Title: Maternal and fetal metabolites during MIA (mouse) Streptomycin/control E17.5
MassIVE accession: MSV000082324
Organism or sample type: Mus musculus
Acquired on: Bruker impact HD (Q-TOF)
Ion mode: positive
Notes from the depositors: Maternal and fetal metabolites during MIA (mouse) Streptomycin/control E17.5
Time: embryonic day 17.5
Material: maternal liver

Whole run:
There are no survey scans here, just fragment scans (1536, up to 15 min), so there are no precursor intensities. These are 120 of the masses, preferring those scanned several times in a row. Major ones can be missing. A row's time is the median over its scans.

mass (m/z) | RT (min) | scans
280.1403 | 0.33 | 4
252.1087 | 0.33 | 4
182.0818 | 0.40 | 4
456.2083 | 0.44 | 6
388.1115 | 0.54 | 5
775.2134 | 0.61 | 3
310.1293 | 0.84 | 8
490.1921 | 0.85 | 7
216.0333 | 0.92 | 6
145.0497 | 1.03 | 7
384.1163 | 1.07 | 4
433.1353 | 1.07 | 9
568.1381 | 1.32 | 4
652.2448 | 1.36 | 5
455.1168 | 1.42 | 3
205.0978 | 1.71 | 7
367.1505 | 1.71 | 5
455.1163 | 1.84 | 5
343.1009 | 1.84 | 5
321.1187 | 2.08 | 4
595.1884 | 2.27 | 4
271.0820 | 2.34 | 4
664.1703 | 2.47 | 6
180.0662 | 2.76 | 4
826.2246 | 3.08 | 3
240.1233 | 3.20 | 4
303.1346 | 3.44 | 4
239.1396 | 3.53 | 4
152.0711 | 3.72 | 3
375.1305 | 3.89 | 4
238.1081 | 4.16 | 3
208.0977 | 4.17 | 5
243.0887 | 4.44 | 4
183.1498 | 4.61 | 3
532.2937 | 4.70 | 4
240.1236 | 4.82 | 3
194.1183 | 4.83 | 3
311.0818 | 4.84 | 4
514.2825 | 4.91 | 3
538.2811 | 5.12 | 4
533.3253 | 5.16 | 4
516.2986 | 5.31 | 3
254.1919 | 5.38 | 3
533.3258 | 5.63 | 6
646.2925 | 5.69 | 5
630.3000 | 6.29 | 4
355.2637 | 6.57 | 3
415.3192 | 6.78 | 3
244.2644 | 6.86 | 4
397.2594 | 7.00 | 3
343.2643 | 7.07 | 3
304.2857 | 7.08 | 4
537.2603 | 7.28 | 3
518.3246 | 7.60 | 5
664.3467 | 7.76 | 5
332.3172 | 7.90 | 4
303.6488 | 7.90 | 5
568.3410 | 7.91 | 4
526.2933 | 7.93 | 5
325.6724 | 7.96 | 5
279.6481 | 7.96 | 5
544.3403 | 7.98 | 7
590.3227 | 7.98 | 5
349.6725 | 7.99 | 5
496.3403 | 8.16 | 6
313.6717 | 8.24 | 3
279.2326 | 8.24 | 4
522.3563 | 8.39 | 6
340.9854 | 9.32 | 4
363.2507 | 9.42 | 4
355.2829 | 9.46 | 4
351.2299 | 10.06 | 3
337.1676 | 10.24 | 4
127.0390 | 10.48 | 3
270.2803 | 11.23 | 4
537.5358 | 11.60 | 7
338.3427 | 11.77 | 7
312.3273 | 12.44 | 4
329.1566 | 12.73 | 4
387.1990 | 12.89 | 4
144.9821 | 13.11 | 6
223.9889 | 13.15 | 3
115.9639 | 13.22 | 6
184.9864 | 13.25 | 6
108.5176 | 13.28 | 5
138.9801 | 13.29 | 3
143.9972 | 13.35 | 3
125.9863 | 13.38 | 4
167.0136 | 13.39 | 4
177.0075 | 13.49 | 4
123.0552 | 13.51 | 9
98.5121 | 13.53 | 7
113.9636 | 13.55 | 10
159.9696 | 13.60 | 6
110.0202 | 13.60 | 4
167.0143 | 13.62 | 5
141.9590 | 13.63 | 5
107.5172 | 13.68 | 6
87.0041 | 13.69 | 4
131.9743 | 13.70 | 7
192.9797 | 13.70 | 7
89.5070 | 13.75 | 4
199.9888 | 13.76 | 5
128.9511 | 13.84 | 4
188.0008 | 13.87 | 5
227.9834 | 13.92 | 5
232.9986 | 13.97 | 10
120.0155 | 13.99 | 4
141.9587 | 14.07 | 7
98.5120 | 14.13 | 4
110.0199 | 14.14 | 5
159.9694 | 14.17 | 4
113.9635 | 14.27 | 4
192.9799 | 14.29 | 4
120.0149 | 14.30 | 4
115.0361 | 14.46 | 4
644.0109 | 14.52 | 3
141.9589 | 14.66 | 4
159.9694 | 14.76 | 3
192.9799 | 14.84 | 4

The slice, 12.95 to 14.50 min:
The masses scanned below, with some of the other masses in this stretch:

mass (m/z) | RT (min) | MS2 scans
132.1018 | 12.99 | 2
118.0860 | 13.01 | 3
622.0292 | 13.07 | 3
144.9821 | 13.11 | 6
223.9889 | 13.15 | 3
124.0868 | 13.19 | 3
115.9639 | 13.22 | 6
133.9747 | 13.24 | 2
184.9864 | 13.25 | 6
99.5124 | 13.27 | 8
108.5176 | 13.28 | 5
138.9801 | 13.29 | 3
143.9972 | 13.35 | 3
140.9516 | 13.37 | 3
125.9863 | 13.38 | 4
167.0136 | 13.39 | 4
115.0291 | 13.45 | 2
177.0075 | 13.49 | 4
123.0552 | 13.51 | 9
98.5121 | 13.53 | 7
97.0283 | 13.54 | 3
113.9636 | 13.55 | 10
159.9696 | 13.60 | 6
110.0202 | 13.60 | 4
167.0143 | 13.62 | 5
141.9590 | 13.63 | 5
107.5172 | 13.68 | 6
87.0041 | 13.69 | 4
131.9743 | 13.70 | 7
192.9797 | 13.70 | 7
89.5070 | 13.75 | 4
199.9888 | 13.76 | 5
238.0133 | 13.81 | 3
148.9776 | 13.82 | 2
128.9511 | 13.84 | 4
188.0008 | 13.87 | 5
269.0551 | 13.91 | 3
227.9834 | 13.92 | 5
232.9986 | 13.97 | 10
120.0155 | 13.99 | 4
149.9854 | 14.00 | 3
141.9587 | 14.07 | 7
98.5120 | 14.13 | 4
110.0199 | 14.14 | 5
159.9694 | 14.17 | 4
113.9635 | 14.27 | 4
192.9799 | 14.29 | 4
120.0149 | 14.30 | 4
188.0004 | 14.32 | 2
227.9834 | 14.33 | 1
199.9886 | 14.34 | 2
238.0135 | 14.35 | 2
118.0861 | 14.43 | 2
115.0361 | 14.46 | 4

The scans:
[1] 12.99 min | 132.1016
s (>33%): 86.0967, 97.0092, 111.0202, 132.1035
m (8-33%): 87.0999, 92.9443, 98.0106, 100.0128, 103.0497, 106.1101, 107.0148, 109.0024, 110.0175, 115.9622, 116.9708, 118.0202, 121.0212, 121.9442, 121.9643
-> Likely formula C6H13NO2 ([M+H]+, ion C6H14NO2+). Much of the strong signal is not assigned to this ion.

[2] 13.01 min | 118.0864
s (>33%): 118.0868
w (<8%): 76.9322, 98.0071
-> Best ion formula, uncertain: C5H12NO2+. A better scan would help confirm this.

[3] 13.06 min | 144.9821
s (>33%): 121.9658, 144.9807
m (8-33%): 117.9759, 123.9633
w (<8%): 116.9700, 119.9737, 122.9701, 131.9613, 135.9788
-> Reads as inorganic or metal-containing ion. (p = 0.80)

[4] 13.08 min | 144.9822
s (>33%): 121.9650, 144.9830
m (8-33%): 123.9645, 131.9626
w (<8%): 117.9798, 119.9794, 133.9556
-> Reads as inorganic or metal-containing ion. (p = 0.80)

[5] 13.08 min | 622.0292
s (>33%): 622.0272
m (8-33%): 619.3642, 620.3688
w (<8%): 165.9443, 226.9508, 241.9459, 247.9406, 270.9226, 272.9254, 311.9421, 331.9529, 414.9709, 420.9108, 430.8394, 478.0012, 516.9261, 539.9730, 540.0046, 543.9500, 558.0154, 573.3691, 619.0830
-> Precursor loses CH2O2 + H2O to 558.0154.

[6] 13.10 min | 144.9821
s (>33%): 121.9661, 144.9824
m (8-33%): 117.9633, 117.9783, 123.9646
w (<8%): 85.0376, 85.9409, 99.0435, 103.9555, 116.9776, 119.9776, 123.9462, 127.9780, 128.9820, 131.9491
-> Reads as inorganic or metal-containing ion. (p = 0.80)

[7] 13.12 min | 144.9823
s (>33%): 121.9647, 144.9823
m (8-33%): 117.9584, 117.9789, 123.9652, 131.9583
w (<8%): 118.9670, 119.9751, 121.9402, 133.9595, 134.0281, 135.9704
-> Reads as inorganic or metal-containing ion. (p = 0.80)

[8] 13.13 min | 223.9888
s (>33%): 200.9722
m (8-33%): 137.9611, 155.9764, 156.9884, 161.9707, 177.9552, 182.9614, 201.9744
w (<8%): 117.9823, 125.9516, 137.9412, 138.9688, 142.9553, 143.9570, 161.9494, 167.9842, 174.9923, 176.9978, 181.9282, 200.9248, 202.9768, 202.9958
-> Reads as inorganic or metal-containing ion. (p = 0.80)

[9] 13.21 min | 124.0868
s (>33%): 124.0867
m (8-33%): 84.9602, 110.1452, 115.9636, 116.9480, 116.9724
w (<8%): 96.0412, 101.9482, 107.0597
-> Best ion formula, uncertain: C6H10N3+. A better scan would help confirm this.

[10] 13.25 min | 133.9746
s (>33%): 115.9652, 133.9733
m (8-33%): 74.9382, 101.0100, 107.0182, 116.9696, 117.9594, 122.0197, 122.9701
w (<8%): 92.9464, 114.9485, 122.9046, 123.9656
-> Reads as inorganic or metal-containing ion. (p = 0.80)

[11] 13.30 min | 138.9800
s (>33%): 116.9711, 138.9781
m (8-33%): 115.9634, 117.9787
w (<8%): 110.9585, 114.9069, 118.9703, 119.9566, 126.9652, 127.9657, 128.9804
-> Reads as inorganic or metal-containing ion. (p = 0.80)

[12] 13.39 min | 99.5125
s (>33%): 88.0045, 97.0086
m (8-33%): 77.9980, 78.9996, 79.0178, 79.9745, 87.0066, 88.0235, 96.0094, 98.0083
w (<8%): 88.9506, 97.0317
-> No annotation.

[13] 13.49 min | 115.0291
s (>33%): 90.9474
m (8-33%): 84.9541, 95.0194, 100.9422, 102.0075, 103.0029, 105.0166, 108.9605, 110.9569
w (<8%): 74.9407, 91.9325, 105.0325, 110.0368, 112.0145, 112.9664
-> Reads as inorganic or metal-containing ion. (p = 0.80)

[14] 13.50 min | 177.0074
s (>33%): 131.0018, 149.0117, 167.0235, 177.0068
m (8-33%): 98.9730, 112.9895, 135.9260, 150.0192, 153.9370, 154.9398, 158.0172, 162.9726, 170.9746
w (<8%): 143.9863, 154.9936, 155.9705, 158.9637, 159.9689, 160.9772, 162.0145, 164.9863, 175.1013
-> Reads as metal adduct ion. A better scan would help confirm this. (p = 0.95)

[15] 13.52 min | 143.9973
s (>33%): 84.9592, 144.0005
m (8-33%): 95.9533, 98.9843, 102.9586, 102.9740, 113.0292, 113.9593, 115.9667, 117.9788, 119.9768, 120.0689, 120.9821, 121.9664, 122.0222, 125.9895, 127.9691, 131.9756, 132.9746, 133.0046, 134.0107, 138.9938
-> Reads as inorganic or metal-containing ion. A better scan would help confirm this. (p = 0.78)

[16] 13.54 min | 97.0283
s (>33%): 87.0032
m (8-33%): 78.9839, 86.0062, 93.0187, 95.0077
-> Best ion formula, uncertain: C5H5O2+.

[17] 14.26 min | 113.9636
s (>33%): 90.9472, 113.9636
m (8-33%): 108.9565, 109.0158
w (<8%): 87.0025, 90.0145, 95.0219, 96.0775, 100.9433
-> Reads as inorganic or metal-containing ion. (p = 0.80)

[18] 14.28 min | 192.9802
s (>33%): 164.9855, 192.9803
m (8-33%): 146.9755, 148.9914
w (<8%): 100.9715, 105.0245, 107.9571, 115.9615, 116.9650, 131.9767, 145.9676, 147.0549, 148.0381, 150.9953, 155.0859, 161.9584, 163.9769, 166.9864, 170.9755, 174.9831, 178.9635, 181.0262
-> Reads as inorganic or metal-containing ion. A better scan would help confirm this. (p = 0.78)

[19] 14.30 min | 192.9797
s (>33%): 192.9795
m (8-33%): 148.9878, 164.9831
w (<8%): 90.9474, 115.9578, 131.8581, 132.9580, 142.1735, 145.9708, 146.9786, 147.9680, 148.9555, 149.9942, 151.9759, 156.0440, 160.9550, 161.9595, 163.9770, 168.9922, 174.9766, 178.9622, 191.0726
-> Reads as inorganic or metal-containing ion. A better scan would help confirm this. (p = 0.78)

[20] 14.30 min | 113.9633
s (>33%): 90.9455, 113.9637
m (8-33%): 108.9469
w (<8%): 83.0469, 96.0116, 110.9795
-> Reads as iron adduct ion (FeC2H4NO+). A better scan would help confirm this. (p = 0.94)

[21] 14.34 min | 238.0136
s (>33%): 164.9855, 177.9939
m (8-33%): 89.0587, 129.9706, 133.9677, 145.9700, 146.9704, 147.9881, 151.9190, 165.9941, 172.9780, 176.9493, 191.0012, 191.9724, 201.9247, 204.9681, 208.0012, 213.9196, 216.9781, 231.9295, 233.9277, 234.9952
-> Precursor loses C2H6O to 191.9724, C2H4O2 to 177.9939. Candidate ion formulas, none certain: C5H8N3O6S+ 0.08.

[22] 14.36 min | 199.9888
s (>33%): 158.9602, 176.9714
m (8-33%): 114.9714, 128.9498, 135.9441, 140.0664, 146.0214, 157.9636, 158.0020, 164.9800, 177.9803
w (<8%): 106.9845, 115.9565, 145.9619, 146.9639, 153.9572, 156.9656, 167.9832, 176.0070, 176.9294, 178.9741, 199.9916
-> Reads as inorganic or metal-containing ion. A better scan would help confirm this. (p = 0.78)

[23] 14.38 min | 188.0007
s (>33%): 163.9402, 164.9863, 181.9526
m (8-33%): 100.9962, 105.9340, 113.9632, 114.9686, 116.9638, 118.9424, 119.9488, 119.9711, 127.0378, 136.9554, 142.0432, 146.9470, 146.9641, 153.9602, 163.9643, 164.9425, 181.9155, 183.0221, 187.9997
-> Reads as inorganic or metal-containing ion. A better scan would help confirm this. (p = 0.78)

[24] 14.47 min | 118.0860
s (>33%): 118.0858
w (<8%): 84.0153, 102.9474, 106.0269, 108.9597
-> Best ion formula, uncertain: C5H12NO2+.

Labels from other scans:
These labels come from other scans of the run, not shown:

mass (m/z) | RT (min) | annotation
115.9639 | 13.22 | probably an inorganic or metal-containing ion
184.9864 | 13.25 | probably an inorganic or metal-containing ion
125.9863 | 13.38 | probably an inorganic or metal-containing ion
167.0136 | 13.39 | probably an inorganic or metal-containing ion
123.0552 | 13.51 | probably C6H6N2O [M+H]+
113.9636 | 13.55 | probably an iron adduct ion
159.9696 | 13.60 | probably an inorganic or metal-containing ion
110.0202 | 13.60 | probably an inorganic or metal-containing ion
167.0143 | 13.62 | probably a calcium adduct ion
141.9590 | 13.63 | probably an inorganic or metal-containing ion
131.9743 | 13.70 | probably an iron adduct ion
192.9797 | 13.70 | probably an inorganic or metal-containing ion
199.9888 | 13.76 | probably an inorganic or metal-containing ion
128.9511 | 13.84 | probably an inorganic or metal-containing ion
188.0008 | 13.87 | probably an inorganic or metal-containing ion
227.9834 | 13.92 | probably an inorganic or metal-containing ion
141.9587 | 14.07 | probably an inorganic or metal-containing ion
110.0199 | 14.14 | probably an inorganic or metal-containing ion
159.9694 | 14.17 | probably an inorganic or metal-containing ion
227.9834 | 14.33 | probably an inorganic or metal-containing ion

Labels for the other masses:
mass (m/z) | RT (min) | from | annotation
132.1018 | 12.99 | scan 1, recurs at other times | probably C6H13NO2 [M+H]+ (the spectrum may be mixed) (perhaps background, or a peak's tail)
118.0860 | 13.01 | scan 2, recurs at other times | tentatively C5H12NO2+ (perhaps background, or a peak's tail)
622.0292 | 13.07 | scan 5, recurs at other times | no label (perhaps background, or a peak's tail)
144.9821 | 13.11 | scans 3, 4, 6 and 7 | probably an inorganic or metal-containing ion
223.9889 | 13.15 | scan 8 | probably an inorganic or metal-containing ion
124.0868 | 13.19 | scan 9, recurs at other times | tentatively C6H10N3+ (perhaps background, or a peak's tail)
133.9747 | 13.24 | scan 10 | probably an inorganic or metal-containing ion
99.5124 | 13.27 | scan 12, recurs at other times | no label (perhaps background, or a peak's tail)
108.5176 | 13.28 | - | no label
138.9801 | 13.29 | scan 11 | probably an inorganic or metal-containing ion
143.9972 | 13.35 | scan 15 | probably an inorganic or metal-containing ion
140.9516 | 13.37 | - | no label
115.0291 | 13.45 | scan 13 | probably an inorganic or metal-containing ion
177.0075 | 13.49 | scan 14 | probably a metal adduct ion
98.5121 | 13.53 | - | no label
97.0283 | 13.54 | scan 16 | tentatively C5H5O2+
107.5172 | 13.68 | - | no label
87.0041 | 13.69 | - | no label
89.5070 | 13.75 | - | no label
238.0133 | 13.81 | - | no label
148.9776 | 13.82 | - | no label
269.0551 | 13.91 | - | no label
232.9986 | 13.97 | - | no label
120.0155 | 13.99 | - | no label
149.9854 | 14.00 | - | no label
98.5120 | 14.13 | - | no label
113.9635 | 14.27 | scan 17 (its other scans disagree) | probably an inorganic or metal-containing ion
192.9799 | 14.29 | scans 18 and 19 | probably an inorganic or metal-containing ion
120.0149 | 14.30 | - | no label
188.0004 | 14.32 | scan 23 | probably an inorganic or metal-containing ion
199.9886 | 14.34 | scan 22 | probably an inorganic or metal-containing ion
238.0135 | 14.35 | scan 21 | no label
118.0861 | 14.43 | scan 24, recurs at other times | tentatively C5H12NO2+ (perhaps background, or a peak's tail)
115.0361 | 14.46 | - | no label